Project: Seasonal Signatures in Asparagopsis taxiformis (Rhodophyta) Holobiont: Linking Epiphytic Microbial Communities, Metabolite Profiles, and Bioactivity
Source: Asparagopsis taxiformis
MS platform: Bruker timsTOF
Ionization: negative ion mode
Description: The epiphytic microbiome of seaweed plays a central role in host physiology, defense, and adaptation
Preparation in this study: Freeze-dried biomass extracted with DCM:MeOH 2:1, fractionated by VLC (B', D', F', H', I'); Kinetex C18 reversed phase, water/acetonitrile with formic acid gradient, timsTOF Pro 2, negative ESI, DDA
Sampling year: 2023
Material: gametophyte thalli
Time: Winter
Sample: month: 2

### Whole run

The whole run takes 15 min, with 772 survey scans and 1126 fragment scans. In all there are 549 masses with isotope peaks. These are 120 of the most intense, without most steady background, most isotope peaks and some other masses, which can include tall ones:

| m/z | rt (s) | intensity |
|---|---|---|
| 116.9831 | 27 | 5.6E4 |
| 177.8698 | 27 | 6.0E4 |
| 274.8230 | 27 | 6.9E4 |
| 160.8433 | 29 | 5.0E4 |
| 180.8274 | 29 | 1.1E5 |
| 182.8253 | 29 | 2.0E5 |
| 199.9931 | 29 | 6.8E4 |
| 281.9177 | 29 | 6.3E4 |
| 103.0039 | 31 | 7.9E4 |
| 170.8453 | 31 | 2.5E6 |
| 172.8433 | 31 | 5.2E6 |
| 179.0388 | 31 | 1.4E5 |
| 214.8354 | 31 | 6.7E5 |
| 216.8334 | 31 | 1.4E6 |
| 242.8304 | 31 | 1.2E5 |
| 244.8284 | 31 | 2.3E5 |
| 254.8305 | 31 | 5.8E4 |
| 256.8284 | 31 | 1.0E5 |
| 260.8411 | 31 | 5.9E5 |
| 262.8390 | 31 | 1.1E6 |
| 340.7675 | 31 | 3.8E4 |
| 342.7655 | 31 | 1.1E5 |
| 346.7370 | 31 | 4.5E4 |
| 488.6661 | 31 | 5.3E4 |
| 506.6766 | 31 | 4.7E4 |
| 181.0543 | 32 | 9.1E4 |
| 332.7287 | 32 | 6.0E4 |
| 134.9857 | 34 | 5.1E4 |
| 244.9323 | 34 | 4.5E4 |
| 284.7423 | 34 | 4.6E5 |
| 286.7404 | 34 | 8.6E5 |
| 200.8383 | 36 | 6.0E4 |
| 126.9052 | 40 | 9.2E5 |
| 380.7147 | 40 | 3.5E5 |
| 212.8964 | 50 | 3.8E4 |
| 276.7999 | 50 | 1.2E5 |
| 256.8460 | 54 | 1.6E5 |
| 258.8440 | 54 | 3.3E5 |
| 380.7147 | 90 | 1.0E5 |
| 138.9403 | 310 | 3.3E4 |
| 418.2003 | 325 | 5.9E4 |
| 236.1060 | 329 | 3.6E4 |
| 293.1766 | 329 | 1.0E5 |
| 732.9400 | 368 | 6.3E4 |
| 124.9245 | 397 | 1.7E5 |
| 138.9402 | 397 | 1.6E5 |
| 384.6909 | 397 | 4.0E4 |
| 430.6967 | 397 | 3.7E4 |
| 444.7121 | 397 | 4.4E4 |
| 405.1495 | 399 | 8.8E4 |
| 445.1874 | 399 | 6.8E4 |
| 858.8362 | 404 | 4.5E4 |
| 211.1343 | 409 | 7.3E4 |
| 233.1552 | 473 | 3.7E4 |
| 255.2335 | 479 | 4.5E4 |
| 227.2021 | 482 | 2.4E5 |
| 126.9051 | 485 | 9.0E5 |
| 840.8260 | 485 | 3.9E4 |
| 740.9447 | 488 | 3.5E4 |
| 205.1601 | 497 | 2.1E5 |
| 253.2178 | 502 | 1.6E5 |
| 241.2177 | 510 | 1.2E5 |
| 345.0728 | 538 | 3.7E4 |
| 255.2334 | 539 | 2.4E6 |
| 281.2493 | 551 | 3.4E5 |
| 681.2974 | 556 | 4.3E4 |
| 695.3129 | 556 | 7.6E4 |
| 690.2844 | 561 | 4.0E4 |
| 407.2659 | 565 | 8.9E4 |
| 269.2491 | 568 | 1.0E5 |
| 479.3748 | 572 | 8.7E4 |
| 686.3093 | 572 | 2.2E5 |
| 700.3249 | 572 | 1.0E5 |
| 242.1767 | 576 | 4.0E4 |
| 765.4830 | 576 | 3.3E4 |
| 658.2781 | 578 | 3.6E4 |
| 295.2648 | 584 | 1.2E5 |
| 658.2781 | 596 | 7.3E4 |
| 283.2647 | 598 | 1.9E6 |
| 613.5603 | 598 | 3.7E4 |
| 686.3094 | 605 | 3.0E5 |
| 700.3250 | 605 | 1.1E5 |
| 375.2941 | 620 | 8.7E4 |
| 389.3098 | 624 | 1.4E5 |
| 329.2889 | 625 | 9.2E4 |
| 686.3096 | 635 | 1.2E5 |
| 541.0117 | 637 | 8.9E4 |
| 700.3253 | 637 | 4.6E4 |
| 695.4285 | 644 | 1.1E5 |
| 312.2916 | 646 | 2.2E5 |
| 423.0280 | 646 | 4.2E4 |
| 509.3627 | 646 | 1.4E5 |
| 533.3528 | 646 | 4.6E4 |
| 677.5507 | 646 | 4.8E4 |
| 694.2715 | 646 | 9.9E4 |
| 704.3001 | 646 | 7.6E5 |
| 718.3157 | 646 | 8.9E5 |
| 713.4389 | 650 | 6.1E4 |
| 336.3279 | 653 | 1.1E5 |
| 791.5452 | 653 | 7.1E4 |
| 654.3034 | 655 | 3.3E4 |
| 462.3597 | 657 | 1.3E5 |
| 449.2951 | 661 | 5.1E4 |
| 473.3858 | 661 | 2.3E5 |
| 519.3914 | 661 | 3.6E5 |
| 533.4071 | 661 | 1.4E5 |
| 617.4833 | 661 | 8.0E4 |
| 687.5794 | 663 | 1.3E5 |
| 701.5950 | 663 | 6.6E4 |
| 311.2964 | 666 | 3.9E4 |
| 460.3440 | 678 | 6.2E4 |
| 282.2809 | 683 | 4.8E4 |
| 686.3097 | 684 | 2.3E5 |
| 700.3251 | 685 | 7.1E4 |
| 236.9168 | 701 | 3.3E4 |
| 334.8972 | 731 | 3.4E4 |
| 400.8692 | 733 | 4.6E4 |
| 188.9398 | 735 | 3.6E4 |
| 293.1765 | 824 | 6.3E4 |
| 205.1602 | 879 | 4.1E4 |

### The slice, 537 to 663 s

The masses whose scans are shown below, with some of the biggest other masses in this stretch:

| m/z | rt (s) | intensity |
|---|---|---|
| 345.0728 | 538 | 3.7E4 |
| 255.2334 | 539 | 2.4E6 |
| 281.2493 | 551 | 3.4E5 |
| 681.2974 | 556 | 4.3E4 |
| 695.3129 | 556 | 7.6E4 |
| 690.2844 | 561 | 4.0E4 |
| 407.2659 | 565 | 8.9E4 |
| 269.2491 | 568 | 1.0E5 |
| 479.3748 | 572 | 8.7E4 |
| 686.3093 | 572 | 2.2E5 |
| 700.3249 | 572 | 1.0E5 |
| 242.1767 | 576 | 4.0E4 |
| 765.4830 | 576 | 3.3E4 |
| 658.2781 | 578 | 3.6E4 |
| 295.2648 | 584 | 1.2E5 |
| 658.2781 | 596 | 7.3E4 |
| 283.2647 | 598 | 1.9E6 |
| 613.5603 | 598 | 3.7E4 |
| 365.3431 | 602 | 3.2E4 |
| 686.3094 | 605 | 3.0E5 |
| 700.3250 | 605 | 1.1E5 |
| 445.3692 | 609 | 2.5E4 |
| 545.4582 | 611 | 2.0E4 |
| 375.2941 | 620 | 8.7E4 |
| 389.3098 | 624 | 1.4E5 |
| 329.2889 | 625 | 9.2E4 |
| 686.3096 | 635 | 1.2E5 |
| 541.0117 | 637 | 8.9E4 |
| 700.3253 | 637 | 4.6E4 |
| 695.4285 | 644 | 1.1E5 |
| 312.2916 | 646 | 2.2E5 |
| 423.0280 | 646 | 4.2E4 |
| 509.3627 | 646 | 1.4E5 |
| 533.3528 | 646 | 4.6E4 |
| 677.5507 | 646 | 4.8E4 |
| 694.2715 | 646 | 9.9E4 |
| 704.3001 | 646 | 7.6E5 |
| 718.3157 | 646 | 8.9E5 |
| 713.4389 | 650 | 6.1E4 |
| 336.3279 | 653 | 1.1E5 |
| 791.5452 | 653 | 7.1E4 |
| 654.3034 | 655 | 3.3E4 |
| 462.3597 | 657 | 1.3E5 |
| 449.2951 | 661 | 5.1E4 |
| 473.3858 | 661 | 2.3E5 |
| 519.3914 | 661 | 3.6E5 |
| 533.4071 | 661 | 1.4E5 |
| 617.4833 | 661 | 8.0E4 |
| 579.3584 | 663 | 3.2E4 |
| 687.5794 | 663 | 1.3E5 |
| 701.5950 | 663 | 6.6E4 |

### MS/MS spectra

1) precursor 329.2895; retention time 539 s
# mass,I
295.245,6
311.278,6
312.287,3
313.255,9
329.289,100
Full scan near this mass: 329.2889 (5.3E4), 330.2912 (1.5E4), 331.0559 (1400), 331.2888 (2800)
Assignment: Ion formula probably C20H41OS-. A better scan would help confirm this.

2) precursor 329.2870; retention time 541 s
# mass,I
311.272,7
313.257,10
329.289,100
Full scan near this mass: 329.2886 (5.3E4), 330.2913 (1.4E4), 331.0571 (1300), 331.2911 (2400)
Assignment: Ion formula probably C20H41OS-. A better scan would help confirm this.
Peak assignments:
  313.257: C19H37OS-
  329.289: C20H41OS- (precursor)

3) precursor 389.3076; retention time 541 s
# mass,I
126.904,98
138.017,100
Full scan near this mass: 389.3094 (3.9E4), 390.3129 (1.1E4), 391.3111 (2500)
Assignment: Ion formula probably C25H41O3-. A better scan would help confirm this. Much of the strong signal is not assigned to this ion.

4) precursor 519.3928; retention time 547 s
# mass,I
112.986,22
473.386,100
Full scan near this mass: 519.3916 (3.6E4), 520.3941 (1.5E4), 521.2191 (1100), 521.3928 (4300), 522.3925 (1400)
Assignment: Ion formula probably C28H55O8-.
Peak assignments:
  473.386: C27H53O6-

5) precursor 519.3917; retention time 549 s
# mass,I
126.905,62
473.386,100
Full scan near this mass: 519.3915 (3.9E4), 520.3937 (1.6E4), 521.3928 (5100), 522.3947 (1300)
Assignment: Ion formula probably C28H55O8-.
Peak assignments:
  473.386: C27H53O6-

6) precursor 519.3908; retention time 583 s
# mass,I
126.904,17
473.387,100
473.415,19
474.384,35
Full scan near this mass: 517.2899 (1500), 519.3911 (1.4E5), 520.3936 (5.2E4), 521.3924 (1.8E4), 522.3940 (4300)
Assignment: Ion formula probably C28H55O8-. A better scan would help confirm this.

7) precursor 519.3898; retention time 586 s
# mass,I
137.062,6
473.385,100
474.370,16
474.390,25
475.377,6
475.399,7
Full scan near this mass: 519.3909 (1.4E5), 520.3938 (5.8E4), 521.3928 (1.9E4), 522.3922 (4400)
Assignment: Ion formula C28H55O8-; adduct and structure open. A better scan would help confirm this.
Peak assignments:
  473.385: C27H53O6-
  475.399: C27H55O6-

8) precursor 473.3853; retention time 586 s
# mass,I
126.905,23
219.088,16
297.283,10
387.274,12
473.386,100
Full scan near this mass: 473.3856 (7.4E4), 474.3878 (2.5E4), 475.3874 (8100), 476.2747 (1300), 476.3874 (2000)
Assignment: This mass peaks at the same time as that of scan 4, which has this ion among its fragments, so it may be a piece formed before the scan. Without that clue: Ion formula probably C27H53O6-.

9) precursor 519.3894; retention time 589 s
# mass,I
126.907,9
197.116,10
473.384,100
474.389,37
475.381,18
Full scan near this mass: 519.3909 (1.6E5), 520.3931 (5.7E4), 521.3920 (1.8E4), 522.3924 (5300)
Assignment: Ion formula probably C28H55O8-. A better scan would help confirm this.
Peak assignments:
  473.384: C27H53O6-

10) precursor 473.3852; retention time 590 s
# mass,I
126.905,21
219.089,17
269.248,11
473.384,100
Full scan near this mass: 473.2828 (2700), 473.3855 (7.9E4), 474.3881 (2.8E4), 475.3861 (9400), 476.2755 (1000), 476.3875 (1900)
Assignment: This mass peaks at the same time as that of scan 4, whose fragments include this mass, so it may be a piece broken off in the ion source. Going by this scan only: Ion formula probably C27H53O6-. This ion alone may not settle the call.

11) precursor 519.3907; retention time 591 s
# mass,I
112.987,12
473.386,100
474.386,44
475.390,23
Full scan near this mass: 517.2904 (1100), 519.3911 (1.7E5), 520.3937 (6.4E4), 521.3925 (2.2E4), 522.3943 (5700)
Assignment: Ion formula C28H55O8-; adduct and structure open. A better scan would help confirm this.
Peak assignments:
  473.386: C27H53O6-

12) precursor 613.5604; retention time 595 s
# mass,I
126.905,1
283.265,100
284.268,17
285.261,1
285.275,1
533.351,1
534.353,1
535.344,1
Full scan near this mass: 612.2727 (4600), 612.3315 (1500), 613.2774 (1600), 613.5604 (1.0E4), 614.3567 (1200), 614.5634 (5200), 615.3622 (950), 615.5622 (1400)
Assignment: Candidate ion formulas, none certain: C38H77O3S- 0.09.

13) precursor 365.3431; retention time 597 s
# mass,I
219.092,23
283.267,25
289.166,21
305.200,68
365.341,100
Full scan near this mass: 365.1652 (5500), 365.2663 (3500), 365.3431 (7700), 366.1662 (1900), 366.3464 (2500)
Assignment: Ion formula probably C24H45O2-. A better scan would help confirm this. The spectrum may be mixed.

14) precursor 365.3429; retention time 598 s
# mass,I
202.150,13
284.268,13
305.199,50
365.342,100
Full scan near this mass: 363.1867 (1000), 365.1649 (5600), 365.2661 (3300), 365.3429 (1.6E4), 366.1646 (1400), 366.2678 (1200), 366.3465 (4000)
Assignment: Ion formula C24H45O2-; adduct and structure open.

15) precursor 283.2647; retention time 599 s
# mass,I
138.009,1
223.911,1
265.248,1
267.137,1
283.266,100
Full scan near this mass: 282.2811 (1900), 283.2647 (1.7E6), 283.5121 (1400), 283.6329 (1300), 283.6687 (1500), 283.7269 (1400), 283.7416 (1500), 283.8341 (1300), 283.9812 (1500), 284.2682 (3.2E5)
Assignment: Ion formula C18H35O2-; adduct and structure open.

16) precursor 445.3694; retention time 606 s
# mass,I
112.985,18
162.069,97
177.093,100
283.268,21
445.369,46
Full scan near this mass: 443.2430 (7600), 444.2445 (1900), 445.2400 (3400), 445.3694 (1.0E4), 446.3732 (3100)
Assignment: [M-H]- of C29H50O3; probably Tocopherylquinone, CC1=C(C)C(=O)C(CCC(C)(O)CCCC(C)CCCC(C)CCCC(C)C)=C(C)C1=O or a near isomer. Class: Prenol lipids.
Peak assignments:
  162.069: C10H10O2-•
  177.093: C11H13O2-
  445.369: C29H49O3- (precursor)

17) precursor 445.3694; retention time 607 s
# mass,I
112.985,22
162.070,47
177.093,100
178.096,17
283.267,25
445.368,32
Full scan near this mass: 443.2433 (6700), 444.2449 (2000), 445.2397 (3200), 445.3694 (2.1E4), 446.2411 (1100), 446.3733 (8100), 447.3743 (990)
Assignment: Ion formula C29H49O3-; adduct and structure open. A better scan would help confirm this.

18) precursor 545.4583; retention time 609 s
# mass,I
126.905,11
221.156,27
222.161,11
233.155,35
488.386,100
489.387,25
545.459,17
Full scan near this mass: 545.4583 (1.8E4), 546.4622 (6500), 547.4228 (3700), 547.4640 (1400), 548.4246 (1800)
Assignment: Likely formula C35H62O4 ([M-H]-, ion C35H61O4-). Class: Fatty Acyls.
Peak assignments:
  221.156: C14H21O2-
  233.155: C15H21O2-
  488.386: C31H52O4-•
  545.459: C35H61O4- (precursor)
Chance of each structure for C35H62O4 [M-H]-:
  CCCCCCCCCCCCCCCCCCOC(=O)CCc1cc(C(C)(C)C)c(O)c(C(C)(C)C)c1O (in silico): 14%
  CCCCCCCCCCCCCCCCCCOC(=O)CCc1c(O)cc(C(C)(C)C)c(O)c1C(C)(C)C: 10%
  CCCCCCCCCCCCCCCCCCOC(=O)C(C)c1c(O)cc(C(C)(C)C)c(O)c1C(C)(C)C: 4%
  something else: 72%

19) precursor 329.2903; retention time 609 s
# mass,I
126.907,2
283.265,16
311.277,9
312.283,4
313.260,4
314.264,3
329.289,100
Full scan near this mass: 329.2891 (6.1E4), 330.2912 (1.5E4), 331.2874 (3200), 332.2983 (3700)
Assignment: Ion formula probably C20H41OS-. A better scan would help confirm this.

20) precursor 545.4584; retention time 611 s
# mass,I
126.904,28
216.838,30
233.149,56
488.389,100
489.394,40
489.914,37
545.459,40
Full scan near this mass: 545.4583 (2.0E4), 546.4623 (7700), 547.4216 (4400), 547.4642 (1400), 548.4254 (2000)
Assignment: Ion formula probably C35H61O4-.

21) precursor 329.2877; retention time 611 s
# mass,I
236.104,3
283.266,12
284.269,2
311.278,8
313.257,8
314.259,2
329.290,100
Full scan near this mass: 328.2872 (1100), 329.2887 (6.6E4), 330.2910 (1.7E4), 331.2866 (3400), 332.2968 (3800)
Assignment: Ion formula probably C20H41OS-. A better scan would help confirm this.

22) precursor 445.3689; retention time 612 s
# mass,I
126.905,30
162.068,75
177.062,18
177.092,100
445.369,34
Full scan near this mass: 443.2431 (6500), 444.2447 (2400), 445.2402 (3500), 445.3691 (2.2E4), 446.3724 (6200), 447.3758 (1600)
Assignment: Likely formula C29H50O3 ([M-H]-, ion C29H49O3-). Class: Prenol lipids.
Peak assignments:
  162.068: C10H10O2-•
  177.092: C11H13O2-
  445.369: C29H49O3- (precursor)
Chance of each structure for C29H50O3 [M-H]-:
  Tocopherylquinone, CC1=C(C)C(=O)C(CCC(C)(O)CCCC(C)CCCC(C)CCCC(C)C)=C(C)C1=O: 49%
  CCCCCCCCCCCCCCCCC(C)(O)CCC1=C(C)C(=O)C(C)=C(C)C1=O: 9%
  CC1=C(C)C2(O)OC(C)(CCCC(C)CCCC(C)CCCC(C)C)CCC2=C(C)C1=O: 7%
  something else: 35%

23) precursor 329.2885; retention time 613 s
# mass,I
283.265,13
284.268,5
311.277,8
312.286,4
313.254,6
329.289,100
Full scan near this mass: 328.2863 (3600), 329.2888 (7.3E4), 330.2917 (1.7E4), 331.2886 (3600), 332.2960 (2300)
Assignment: Ion formula probably C20H41OS-. A better scan would help confirm this.

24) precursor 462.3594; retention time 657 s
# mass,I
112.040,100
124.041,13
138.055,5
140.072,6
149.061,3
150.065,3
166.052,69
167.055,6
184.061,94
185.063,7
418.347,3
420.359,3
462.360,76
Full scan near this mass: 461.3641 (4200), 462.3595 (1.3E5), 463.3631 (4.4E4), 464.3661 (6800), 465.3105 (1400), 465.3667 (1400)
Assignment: Ion formula probably C28H48NO4-.
Peak assignments:
  112.040: C5H6NO2-
  124.041: C6H6NO2-
  138.055: C7H8NO2-
  140.072: C7H10NO2-
  166.052: C8H8NO3-
  184.061: C8H10NO4-
  462.360: C28H48NO4- (precursor)

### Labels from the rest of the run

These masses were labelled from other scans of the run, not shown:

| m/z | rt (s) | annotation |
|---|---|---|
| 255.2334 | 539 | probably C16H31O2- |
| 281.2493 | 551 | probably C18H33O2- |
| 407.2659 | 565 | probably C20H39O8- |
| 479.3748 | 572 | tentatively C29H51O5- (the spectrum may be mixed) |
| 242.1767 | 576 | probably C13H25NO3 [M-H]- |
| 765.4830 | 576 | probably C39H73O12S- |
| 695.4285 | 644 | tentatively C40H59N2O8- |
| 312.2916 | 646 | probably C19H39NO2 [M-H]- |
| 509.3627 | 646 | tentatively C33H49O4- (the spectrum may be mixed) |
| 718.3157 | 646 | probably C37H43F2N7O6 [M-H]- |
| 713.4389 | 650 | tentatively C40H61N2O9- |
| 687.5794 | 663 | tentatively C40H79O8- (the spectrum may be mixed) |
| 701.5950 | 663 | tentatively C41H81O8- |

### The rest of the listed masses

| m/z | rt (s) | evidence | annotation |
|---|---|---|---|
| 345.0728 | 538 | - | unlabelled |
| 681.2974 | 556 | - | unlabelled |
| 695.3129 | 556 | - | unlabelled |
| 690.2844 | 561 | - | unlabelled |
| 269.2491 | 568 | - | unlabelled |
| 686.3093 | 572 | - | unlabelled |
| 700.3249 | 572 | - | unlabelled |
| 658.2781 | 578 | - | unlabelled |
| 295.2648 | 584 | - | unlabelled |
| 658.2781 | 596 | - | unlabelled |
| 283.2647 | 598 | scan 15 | probably C18H35O2- |
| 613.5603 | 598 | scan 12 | unlabelled |
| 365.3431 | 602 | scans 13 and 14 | tentatively C24H45O2- (the spectrum may be mixed) |
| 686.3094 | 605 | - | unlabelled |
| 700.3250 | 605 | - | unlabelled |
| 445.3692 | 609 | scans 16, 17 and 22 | likely Tocopherylquinone or an isomer, C29H50O3 [M-H]- |
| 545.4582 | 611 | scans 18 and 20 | probably C35H62O4 [M-H]- |
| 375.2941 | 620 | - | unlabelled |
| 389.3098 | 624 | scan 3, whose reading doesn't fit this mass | unlabelled |
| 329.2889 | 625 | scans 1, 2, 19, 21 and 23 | tentatively C20H41OS- |
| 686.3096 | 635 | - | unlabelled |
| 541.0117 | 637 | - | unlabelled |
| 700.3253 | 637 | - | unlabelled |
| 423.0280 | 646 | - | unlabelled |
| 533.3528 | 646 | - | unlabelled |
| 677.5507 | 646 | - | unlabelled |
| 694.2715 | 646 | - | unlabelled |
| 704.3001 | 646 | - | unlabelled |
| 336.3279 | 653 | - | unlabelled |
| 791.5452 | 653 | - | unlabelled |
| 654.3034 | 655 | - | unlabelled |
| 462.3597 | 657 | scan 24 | tentatively C28H48NO4- |
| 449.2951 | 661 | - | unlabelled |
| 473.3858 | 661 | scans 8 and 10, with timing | C27H53O6-, probably an in-source fragment of the molecule that gives 519.3914 (tentatively C28H55O8-) |
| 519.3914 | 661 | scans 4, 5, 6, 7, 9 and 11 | tentatively C28H55O8- |
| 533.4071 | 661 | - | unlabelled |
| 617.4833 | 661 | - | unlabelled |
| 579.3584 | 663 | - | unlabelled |